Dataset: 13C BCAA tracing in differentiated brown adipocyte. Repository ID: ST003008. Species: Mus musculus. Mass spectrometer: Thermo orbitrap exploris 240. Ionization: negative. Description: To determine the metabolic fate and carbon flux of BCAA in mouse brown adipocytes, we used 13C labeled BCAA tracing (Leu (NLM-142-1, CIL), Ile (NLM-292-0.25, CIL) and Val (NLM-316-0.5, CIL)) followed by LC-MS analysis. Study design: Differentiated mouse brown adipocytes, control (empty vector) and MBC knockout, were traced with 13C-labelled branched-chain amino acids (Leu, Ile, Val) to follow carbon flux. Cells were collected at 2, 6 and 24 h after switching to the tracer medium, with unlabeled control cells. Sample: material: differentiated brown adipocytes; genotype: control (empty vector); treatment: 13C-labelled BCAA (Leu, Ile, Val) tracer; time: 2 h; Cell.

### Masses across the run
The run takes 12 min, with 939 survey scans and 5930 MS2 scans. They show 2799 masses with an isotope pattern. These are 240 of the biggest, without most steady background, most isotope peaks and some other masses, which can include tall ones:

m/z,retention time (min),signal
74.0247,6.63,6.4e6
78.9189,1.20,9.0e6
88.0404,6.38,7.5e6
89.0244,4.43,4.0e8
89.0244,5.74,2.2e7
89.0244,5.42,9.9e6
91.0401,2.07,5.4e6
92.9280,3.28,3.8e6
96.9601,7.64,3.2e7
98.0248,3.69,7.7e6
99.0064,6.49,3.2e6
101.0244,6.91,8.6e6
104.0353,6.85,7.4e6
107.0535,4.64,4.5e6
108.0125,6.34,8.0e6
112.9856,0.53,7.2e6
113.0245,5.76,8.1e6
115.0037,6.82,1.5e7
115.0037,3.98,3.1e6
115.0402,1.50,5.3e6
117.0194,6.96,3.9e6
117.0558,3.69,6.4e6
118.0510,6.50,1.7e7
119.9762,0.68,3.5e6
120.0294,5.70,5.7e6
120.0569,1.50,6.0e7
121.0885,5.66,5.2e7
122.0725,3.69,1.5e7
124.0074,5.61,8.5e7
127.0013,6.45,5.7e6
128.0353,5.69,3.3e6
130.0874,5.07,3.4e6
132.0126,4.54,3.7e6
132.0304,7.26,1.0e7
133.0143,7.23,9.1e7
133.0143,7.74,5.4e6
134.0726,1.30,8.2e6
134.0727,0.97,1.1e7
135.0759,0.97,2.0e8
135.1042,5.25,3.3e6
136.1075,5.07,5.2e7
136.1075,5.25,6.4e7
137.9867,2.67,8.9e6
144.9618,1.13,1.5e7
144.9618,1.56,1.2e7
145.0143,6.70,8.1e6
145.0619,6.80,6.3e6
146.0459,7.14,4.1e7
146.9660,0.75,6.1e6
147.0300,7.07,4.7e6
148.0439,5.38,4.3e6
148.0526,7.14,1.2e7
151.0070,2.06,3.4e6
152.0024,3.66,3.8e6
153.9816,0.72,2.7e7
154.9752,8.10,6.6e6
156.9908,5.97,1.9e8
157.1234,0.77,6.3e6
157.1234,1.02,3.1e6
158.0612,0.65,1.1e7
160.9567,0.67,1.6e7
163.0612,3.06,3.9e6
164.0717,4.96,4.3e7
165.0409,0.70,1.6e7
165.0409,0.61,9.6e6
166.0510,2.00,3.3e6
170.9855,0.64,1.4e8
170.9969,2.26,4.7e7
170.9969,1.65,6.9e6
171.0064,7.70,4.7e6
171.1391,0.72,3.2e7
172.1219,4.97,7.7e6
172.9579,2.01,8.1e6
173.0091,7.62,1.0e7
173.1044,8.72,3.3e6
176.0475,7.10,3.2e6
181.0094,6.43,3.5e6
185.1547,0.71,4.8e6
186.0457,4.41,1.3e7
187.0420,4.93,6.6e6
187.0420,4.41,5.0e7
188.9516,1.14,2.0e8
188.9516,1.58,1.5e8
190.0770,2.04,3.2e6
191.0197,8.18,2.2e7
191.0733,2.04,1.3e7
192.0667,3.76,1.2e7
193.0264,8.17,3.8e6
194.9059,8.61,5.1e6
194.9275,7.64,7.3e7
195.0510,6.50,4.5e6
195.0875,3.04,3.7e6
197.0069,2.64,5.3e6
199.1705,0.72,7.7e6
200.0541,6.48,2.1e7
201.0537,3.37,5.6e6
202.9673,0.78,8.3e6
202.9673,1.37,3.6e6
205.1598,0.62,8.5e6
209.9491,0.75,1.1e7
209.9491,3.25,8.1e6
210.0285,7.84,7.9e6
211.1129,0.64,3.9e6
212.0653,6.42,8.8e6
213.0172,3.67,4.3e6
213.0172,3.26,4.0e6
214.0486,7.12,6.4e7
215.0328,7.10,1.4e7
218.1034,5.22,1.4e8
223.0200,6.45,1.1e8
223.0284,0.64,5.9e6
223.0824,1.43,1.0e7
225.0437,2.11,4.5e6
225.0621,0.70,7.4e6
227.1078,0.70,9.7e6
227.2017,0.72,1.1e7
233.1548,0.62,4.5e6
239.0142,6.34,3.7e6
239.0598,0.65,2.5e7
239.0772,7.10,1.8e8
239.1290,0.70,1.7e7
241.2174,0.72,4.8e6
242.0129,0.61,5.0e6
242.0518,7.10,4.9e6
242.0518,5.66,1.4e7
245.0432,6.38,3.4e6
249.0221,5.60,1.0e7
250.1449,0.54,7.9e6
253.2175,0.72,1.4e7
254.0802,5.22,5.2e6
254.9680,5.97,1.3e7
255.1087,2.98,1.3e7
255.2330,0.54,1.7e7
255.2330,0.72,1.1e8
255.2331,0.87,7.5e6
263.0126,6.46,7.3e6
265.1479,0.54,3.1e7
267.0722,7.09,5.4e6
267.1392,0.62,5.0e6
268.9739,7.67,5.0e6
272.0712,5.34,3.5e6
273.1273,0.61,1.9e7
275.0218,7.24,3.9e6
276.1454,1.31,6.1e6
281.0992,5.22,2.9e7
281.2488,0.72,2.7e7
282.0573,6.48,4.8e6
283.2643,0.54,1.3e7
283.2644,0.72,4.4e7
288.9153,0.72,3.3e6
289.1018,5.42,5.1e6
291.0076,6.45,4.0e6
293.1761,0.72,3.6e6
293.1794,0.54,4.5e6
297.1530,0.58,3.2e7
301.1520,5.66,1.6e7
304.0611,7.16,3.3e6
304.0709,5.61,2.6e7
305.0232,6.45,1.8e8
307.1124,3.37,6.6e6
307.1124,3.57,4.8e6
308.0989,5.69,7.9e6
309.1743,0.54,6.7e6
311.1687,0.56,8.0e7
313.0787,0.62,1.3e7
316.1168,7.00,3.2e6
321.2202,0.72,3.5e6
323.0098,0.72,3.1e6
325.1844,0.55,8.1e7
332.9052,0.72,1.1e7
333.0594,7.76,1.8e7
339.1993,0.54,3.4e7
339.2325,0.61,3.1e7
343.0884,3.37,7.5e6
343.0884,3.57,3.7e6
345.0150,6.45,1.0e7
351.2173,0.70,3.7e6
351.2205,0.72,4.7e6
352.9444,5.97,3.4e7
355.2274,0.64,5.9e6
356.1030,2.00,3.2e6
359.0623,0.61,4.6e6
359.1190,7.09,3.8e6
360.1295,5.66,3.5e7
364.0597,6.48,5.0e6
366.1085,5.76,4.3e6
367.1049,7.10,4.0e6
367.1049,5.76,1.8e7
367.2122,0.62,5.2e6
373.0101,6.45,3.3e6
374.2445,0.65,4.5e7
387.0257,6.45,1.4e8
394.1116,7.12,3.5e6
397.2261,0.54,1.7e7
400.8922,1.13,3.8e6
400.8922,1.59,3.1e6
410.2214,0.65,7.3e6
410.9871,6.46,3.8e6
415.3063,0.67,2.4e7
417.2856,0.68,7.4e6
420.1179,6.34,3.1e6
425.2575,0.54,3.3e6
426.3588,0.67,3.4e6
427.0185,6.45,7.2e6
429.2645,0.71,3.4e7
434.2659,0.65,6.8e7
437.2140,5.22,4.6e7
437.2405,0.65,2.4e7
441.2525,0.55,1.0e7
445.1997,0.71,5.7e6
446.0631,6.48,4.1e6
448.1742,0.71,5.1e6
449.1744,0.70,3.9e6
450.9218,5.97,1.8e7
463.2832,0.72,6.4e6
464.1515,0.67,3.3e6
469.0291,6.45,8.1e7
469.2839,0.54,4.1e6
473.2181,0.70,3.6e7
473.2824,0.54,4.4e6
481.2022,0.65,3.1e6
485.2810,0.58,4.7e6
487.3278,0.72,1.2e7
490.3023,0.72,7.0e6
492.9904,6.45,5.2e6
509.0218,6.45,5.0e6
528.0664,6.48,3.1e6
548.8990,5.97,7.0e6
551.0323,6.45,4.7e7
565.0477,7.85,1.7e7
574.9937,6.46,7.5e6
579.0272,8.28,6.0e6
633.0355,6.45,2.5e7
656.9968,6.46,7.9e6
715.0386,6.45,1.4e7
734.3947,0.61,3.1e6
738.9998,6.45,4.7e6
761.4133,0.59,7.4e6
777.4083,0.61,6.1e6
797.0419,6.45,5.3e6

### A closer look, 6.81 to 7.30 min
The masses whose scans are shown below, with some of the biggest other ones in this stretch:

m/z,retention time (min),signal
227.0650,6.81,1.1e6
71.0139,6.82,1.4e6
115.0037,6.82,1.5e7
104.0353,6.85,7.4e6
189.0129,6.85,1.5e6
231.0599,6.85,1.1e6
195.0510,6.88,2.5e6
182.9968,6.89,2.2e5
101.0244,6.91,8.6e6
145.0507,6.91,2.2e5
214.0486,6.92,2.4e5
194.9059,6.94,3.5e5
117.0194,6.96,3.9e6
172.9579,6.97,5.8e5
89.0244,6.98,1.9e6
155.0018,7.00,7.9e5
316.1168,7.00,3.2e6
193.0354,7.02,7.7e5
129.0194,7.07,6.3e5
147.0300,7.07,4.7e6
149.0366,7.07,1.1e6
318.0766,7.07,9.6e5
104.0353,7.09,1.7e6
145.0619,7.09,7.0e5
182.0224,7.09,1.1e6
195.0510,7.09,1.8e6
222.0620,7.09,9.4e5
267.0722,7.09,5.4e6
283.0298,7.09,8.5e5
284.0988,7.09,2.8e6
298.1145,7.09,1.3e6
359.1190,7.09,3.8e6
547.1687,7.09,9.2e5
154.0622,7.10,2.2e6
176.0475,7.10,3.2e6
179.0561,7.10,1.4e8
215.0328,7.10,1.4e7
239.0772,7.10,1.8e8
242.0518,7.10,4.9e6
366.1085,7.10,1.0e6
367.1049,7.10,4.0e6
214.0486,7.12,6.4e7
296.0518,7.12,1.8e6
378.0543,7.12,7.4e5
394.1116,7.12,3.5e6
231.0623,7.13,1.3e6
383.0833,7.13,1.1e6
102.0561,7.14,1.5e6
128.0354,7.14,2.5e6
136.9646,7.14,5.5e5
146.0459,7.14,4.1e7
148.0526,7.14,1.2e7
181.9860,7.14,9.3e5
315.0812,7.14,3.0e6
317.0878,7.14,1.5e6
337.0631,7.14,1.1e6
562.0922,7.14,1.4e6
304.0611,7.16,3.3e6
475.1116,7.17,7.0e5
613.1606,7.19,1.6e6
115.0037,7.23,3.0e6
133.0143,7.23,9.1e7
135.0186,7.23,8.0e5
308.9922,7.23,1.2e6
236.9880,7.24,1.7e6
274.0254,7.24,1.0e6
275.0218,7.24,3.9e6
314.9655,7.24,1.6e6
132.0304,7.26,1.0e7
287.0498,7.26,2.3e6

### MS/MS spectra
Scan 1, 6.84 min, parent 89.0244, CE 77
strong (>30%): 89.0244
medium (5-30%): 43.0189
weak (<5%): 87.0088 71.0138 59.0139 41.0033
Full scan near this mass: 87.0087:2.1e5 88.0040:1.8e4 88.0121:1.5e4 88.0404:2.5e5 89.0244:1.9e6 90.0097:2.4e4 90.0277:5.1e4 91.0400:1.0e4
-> Ion formula C3H5O3-; adduct and structure open.
Peaks: 41.0033 C2HO- | 43.0189 C2H3O- | 59.0139 C2H3O2- | 71.0138 C3H3O2- | 89.0244 precursor

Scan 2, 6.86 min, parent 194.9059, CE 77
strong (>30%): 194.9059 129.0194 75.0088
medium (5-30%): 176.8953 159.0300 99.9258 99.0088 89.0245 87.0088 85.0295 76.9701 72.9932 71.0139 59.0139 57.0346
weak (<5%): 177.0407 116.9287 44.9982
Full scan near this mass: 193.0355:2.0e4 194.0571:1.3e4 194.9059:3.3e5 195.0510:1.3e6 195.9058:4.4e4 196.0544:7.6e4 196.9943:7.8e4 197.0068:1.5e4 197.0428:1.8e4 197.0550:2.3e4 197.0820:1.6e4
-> Reads as inorganic or metal-containing ion. A better scan would help confirm this. The spectrum may be mixed.

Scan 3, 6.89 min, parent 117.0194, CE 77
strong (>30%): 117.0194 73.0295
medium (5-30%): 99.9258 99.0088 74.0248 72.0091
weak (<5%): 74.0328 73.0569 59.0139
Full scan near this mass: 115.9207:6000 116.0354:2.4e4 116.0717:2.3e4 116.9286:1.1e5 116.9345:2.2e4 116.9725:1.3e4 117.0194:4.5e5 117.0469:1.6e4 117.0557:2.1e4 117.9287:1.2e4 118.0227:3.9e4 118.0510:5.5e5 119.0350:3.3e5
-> Ion formula C4H5O4-; adduct and structure open.
Peaks: 73.0295 C3H5O2- | 99.0088 C4H3O3- | 117.0194 precursor

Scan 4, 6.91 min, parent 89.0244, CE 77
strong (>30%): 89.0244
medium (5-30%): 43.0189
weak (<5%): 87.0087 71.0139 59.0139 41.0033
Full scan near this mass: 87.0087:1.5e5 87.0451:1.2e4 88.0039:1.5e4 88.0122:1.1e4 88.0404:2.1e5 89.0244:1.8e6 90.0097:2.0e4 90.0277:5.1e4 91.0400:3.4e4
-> Ion formula C3H5O3-; adduct and structure open. Possibly formed in the source.
Peaks: 41.0033 C2HO- | 43.0189 C2H3O- | 59.0139 C2H3O2- | 71.0139 C3H3O2- | 89.0244 precursor

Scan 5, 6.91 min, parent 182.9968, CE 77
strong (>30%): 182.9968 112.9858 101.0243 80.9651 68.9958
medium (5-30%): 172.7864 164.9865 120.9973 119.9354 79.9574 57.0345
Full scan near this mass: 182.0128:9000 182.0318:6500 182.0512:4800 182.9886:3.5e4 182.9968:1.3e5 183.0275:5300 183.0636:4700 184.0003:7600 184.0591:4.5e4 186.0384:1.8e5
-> Ion formula C4H7O6S-; adduct and structure open.
Peaks: 57.0345 C3H5O- | 80.9651 HO3S- | 101.0243 C4H5O3- | 120.9973 C3H5O3S- | 164.9865 C4H5O5S- | 182.9968 precursor

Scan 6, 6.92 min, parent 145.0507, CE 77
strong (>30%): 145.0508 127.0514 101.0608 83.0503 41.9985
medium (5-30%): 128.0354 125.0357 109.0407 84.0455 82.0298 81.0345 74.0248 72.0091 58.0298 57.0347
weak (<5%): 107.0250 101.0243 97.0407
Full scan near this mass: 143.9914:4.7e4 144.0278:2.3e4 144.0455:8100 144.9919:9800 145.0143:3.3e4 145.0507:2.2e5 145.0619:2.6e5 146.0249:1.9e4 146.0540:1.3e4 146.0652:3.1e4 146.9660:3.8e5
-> Ion formula C6H9O4-; adduct and structure open. Class: Fatty Acyls.
Peaks: 57.0347 C3H5O- | 81.0345 C5H5O- | 83.0503 C5H7O- | 101.0608 C5H9O2- | 145.0508 precursor

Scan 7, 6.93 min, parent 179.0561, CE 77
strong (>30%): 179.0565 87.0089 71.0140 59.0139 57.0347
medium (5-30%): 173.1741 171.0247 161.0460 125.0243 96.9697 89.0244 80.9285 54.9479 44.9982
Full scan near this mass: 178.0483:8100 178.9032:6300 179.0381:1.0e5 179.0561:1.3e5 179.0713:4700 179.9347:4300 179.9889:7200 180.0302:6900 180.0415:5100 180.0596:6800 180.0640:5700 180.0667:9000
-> Ion formula C6H11O6-; adduct and structure open. Class: Organooxygen compounds.
Peaks: 44.9982 CHO2- | 57.0347 C3H5O- | 59.0139 C2H3O2- | 71.0140 C3H3O2- | 87.0089 C3H3O3- | 89.0244 C3H5O3- | 125.0243 C6H5O3- | 161.0460 C6H9O5- | 179.0565 precursor

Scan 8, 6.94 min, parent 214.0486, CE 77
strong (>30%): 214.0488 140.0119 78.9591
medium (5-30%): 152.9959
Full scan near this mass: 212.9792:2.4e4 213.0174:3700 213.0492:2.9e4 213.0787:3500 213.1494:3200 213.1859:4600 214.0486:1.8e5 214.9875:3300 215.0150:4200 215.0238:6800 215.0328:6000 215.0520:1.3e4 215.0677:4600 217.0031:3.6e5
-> Ion formula C5H13NO6P-; adduct and structure open. Class: Glycerophospholipids.
Peaks: 78.9591 O3P- | 140.0119 C2H7NO4P- | 152.9959 C3H6O5P- | 214.0488 precursor

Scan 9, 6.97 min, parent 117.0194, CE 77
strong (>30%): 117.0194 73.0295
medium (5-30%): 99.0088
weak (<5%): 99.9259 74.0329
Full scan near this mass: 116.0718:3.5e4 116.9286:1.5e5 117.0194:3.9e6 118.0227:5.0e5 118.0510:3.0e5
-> Ion formula C4H5O4-; adduct and structure open.
Peaks: 73.0295 C3H5O2- | 99.0088 C4H3O3- | 117.0194 precursor

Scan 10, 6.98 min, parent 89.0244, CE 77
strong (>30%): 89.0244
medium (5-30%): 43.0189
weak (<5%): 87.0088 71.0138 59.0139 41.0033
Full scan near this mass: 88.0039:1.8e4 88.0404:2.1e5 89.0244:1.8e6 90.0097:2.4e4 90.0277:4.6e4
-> Ion formula C3H5O3-; adduct and structure open. Possibly formed in the source.
Peaks: 41.0033 C2HO- | 43.0189 C2H3O- | 59.0139 C2H3O2- | 71.0138 C3H3O2- | 89.0244 precursor

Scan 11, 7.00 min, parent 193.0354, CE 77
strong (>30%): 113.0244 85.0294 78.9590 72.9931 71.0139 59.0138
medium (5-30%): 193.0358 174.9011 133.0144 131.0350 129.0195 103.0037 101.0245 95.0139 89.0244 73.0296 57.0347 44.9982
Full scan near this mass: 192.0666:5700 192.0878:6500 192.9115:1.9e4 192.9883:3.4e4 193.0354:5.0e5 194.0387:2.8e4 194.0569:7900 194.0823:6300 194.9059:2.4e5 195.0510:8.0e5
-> Tentatively 2,3,4,5-tetrahydroxy-6-oxohexanoic acid, O=CC(O)C(O)C(O)C(O)C(=O)O or a related isomer (C6H10O7, [M-H]-). Class: Organooxygen compounds.
Peaks: 44.9982 CHO2- | 57.0347 C3H5O- | 59.0138 C2H3O2- | 71.0139 C3H3O2- | 72.9931 C2HO3- | 73.0296 C3H5O2- | 85.0294 C4H5O2- | 89.0244 C3H5O3- | 95.0139 C5H3O2- | 101.0245 C4H5O3- | 103.0037 C3H3O4- | 113.0244 C5H5O3- | 129.0195 C5H5O4- | 131.0350 C5H7O4- | 133.0144 C4H5O5- | 193.0358 precursor

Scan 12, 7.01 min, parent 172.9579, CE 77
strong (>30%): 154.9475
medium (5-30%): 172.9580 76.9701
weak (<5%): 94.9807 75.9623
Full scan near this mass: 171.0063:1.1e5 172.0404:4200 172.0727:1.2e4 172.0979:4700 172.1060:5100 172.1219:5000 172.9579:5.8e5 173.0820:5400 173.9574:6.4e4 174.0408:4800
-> Reads as inorganic or metal-containing ion.

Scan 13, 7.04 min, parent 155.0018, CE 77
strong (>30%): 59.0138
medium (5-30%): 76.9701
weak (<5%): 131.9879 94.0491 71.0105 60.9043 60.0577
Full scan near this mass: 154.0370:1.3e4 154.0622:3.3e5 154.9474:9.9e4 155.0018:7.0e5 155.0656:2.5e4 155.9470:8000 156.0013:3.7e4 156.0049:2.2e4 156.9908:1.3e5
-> Reads as inorganic or metal-containing ion. A better scan would help confirm this.

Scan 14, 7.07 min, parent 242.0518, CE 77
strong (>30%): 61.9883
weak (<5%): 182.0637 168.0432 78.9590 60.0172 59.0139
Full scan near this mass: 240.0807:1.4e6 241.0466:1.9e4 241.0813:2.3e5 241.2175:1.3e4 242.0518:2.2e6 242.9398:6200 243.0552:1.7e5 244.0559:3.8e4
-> Appears at about the same time as scan 7, and together they fit one molecule, C6H12O6, as [M-H]- there and [M+NO3]- here. The ion is then C6H12NO9-.

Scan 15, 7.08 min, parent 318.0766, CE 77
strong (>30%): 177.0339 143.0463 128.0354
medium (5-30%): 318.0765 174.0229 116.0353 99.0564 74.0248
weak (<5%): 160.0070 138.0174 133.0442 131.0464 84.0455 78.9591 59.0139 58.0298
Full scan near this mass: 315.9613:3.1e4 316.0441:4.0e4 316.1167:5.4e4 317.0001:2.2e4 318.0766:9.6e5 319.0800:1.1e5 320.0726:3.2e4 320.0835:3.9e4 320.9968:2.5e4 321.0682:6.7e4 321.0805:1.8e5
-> Tentatively NC(CSCN1C(=O)CCC1C(=O)O)C(=O)NCC(=O)O or a related isomer (C11H17N3O6S, [M-H]-).
Peaks: 58.0298 C2H4NO- | 74.0248 C2H4NO2- | 99.0564 C4H7N2O- | 116.0353 C4H6NO3- | 128.0354 C5H6NO3- | 143.0463 C5H7N2O3- | 174.0229 C6H8NO3S- | 177.0339 C5H9N2O3S- | 318.0765 precursor

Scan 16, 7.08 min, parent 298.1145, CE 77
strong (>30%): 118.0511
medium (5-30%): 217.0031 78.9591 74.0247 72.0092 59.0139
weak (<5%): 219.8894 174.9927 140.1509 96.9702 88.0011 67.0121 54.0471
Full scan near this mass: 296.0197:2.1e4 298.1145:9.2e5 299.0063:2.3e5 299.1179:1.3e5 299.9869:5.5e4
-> Ion C10H20NO9-, likely [M+HCOO]- of C9H19NO7; structure open.
Chance of each structure for C9H19NO7 [M+HCOO]-: CC(O)C(N)C(=O)OCC(O)C(O)C(O)CO (in silico) 16% | not listed 84%
Peaks: 59.0139 C2H3O2- | 72.0092 C2H2NO2- | 74.0247 C2H4NO2- | 118.0511 C4H8NO3-

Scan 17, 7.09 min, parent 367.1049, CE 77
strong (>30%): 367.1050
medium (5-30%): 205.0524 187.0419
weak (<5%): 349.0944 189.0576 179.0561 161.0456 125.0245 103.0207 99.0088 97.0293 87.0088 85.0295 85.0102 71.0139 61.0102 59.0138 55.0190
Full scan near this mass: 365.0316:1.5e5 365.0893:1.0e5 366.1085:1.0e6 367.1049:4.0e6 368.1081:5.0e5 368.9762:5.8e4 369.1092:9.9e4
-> Losses from the precursor: H2O to 349.0944, C6H10O5 to 205.0524, C6H12O6 to 187.0419. Fragments with one fitting formula: 161.0456 C6H9O5-, 125.0245 C6H5O3-, 97.0293 C5H5O2-, 87.0088 C3H3O3-, 85.0295 C4H5O2-, 71.0139 C3H3O2-.

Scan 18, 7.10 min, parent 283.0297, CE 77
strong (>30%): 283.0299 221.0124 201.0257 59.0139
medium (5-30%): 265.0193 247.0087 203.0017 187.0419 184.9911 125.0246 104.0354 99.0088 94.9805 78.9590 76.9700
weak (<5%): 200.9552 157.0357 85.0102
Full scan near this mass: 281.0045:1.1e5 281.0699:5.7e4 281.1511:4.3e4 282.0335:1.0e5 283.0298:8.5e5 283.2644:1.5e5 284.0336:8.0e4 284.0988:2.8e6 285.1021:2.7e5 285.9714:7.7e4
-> Losses from the precursor: H2O to 265.0193, 2 H2O to 247.0087. Fragments with one fitting formula: 125.0246 C6H5O3-, 104.0354 C3H6NO3-, 99.0088 C4H3O3-, 59.0139 C2H3O2-.

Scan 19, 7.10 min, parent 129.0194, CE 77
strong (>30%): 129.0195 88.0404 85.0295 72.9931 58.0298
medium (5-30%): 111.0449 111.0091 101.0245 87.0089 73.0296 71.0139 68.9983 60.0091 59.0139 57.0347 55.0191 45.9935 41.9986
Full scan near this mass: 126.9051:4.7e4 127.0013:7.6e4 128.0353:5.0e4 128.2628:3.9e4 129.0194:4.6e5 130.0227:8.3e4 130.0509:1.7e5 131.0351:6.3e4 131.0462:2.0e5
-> Losses from the precursor: CO to 101.0245, C2H2O to 87.0089, CO2 to 85.0295, C2H4O2 to 68.9983. Fragments with one fitting formula: 111.0091 C5H3O3-, 101.0245 C4H5O3-, 87.0089 C3H3O3-, 85.0295 C4H5O2-, 73.0296 C3H5O2-, 72.9931 C2HO3-, 71.0139 C3H3O2-, 59.0139 C2H3O2-, 57.0347 C3H5O-, 55.0191 C3H3O-.

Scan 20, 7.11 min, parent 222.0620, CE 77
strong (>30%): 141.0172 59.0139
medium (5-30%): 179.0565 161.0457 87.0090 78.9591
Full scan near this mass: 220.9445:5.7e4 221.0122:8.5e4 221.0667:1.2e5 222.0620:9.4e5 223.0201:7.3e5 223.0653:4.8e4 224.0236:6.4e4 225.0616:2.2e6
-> Ion formula probably C7H12NO7-.
Chance of each structure for C7H13NO7 [M-H]-: [(2R,3R,4S,5R)-2,3,4,5-tetrahydroxy-6-oxohexyl] carbamate, NC(=O)OCC(O)C(O)C(O)C(O)C=O 15% | NC(=O)OC1OC(CO)C(O)C(O)C1O 11% | [(2R,3S,5R,6R)-2,3,4,5,6-pentahydroxycyclohexyl] carbamate, NC(=O)OC1C(O)C(O)C(O)C(O)C1O 5% | [2,4,5-trihydroxy-6-(hydroxymethyl)oxan-3-yl] carbamate, NC(=O)OC1C(O)OC(CO)C(O)C1O 5% | NC(=O)OCC1OC(O)C(O)C(O)C1O (in silico) 5% | not listed 59%
Peaks: 59.0139 C2H3O2- | 87.0090 C3H3O3- | 161.0457 C6H9O5- | 179.0565 C6H11O6-

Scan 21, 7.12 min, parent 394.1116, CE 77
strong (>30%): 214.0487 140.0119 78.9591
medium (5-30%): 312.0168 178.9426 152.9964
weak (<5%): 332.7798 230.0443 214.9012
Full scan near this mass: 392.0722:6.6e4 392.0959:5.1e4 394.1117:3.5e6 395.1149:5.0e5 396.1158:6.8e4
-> Losses from the precursor: C6H12O6 to 214.0487. Tentative formulas, best first: C11H25NO12P-, score 0.86. If C11H25NO12P-: fragments: 214.0487 C5H13NO6P-, 152.9964 C3H6O5P-, 140.0119 C2H7NO4P-, 78.9591 O3P-.

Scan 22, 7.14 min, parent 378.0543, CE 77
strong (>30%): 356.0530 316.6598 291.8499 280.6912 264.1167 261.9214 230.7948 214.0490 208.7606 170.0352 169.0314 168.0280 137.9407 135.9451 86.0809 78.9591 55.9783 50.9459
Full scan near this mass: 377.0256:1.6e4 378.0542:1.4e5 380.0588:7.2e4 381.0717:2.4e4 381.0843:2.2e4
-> Reads as inorganic or metal-containing ion.

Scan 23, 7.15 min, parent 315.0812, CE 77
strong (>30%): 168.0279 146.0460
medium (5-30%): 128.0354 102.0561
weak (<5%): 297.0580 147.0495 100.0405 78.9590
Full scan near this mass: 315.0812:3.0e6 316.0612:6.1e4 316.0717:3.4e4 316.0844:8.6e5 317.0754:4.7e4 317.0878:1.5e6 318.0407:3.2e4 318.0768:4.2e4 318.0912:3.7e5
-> Fragments with one fitting formula: 146.0460 C5H8NO4-, 128.0354 C5H6NO3-, 102.0561 C4H8NO2-.

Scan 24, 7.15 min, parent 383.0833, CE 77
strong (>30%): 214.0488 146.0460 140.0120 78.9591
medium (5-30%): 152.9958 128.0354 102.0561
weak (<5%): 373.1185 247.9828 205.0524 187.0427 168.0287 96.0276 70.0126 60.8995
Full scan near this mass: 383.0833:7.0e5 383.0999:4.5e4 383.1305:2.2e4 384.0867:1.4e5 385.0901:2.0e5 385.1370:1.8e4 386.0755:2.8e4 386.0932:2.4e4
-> Fragments with one fitting formula: 146.0460 C5H8NO4-, 128.0354 C5H6NO3-, 102.0561 C4H8NO2-.

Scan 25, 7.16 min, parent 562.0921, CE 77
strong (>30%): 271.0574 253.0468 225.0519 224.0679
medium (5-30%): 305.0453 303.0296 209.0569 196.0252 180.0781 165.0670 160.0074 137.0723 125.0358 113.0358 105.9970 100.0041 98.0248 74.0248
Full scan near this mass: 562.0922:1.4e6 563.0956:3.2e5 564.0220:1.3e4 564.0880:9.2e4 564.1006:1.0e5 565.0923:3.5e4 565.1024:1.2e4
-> Fragments with one fitting formula: 137.0723 C7H9N2O-, 125.0358 C5H5N2O2-, 113.0358 C4H5N2O2-, 100.0041 C3H2NO3-, 98.0248 C4H4NO2-, 74.0248 C2H4NO2-. Commonly read as 74.0248 (glycinate), though other structures fit. Tentative formulas, best first: C19H24N5O11S2-, score 0.18; C16H25N3O17P-, score 0.11.

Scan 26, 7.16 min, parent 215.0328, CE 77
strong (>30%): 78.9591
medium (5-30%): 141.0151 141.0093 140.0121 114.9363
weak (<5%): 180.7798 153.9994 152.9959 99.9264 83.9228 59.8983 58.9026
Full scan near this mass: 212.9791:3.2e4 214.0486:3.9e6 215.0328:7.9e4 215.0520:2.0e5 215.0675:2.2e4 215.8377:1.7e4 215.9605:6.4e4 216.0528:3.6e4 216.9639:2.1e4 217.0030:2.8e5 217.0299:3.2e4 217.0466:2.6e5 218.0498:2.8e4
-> This mass peaks at the same time as that of scan 7, and together they fit one molecule, C6H12O6, as [M-H]- there and [M+Cl]- here. Going by this scan only: Ion formula probably C5H12O7P-. The spectrum may be mixed.
Chance of each structure for C5H13O7P [M-H]-: 2,3-dihydroxypropyl 2-hydroxyethyl hydrogen phosphate, O=P(O)(OCCO)OCC(O)CO 9% | [2-hydroxy-3-(2-hydroxyethoxy)propyl] dihydrogen phosphate, O=P(O)(O)OCC(O)COCCO 5% | 2-C-Methylerythritol 4-phosphate, CC(O)(CO)C(O)COP(=O)(O)O 4% | not listed 82%
Peaks: 78.9591 O3P- | 152.9959 C3H6O5P-

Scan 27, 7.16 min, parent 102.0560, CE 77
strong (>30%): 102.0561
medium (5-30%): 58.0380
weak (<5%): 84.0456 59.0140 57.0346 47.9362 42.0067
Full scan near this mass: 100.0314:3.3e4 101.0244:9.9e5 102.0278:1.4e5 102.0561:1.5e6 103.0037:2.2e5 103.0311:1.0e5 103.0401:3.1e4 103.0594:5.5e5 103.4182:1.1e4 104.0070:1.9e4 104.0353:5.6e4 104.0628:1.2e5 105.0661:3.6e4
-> Fragments with one fitting formula: 59.0140 C2H3O2-, 57.0346 C3H5O-.

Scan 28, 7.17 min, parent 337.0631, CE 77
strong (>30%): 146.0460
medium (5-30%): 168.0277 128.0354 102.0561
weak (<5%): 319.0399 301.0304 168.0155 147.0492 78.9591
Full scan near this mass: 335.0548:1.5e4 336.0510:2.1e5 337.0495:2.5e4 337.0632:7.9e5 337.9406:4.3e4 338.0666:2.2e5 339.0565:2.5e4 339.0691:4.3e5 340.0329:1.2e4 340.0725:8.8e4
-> Fragments with one fitting formula: 128.0354 C5H6NO3-, 102.0561 C4H8NO2-. Tentative formulas, best first: C12H18ClN2O5S-, score 0.36.

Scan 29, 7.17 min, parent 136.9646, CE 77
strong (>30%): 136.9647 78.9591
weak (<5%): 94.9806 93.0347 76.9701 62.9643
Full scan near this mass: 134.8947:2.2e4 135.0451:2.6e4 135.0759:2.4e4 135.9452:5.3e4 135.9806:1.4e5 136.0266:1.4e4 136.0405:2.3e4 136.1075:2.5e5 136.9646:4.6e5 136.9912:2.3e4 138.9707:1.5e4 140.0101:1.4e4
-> Ion formula probably C2H2O5P-.
Chance of each structure for C2H3O5P [M-H]-: O=C1COP(=O)(O)O1 (in silico) 11% | not listed 89%
Peaks: 78.9591 O3P- | 136.9647 precursor

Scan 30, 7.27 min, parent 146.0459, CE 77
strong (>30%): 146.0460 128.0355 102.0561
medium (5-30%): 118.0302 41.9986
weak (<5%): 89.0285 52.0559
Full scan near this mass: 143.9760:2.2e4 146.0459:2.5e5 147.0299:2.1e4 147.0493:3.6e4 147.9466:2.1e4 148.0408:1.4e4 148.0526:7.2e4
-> C5H9NO4, seen as [M-H]-; assigned to glutamic acid, NC(CCC(=O)O)C(=O)O. Class: Carboxylic acids and derivatives.
Chance of each structure for C5H9NO4 [M-H]-: glutamic acid, NC(CCC(=O)O)C(=O)O 95% | not listed 5%
Peaks: 41.9986 CNO- | 102.0561 C4H8NO2- | 128.0355 C5H6NO3- | 146.0460 precursor

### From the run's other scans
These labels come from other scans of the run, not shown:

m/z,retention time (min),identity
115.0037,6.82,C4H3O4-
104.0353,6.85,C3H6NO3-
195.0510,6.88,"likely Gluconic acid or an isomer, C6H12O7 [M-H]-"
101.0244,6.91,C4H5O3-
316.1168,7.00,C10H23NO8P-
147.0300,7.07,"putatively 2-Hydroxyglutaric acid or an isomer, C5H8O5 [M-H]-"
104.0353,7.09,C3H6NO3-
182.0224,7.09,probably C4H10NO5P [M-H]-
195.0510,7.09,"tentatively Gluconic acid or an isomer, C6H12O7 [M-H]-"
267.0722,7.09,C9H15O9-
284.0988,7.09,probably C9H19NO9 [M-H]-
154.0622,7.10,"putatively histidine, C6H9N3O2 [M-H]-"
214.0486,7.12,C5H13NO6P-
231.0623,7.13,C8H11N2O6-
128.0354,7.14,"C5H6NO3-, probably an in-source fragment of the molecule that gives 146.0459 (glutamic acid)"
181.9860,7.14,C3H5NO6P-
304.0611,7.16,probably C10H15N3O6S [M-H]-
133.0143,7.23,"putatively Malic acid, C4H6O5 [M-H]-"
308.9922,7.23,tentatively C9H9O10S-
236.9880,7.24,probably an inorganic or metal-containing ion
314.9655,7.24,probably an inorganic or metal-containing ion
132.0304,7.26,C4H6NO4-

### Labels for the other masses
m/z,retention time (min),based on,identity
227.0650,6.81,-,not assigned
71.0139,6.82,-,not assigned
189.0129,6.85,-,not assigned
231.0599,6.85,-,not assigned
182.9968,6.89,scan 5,C4H7O6S-
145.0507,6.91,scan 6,C6H9O4-
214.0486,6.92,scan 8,C5H13NO6P-
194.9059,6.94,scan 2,probably an inorganic or metal-containing ion
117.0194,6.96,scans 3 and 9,C4H5O4-
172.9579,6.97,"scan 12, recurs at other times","probably an inorganic or metal-containing ion (perhaps background, or a peak's tail)"
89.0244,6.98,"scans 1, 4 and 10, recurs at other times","C3H5O3- (perhaps background, or a peak's tail)"
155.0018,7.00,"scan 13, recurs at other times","probably an inorganic or metal-containing ion (perhaps background, or a peak's tail)"
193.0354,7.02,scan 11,"tentatively 2,3,4,5-tetrahydroxy-6-oxohexanoic acid or an isomer, C6H10O7 [M-H]-"
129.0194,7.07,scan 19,not assigned
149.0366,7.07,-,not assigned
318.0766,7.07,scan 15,"tentatively NC(CSCN1C(=O)CCC1C(=O)O)C(=O)NCC(=O)O or an isomer, C11H17N3O6S [M-H]-"
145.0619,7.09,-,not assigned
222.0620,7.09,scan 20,tentatively C7H12NO7-
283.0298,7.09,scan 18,not assigned
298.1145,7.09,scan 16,probably C9H19NO7 [M+HCOO]-
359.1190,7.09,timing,probably [2M-H]- of the molecule that gives 179.0561 (C6H12O6)
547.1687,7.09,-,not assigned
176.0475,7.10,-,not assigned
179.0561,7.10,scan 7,"C6H11O6-, which with 239.0772, 242.0518 and 359.1190 fits [M-H]- of C6H12O6"
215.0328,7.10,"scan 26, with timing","tentatively C5H12O7P- (the spectrum may be mixed), though it may just be [M+Cl]- of the molecule that gives 179.0561 (C6H12O6)"
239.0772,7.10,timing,probably [M+CH3COO]- of the molecule that gives 179.0561 (C6H12O6)
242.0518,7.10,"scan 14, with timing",probably [M+NO3]- of the molecule that gives 179.0561 (C6H12O6)
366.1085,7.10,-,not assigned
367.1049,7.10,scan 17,not assigned
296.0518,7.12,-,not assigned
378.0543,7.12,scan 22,probably an inorganic or metal-containing ion
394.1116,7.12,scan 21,not assigned
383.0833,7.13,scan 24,not assigned
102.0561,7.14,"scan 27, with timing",probably an in-source fragment of the molecule that gives 146.0459 (glutamic acid)
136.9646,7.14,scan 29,tentatively C2H2O5P-
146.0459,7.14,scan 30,"glutamic acid, C5H9NO4 [M-H]-"
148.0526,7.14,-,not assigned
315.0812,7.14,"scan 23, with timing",probably [2M+Na-2H]- of the molecule that gives 146.0459 (glutamic acid)
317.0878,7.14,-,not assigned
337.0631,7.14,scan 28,not assigned
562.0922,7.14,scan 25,not assigned
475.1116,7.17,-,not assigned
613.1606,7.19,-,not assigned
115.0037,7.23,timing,probably [M-H-H2O]- of the molecule that gives 133.0143 (putatively Malic acid)
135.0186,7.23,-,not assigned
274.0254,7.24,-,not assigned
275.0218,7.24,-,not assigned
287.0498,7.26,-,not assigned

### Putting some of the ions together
- At 7.10 min, 4 masses probably come from one molecule, C6H12O6: 179.0561 [M-H]-, 239.0772 [M+CH3COO]-, 242.0518 [M+NO3]- and 359.1190 [2M-H]-.
- At 7.14 min, 4 masses probably come from one molecule, glutamic acid (C5H9NO4): 146.0459 [M-H]-, 315.0812 [2M+Na-2H]-, 102.0561 fragment and 128.0354 fragment.
- At 7.23 min, 2 masses probably come from one molecule, putatively Malic acid (C4H6O5): 133.0143 [M-H]- and 115.0037 [M-H-H2O]-.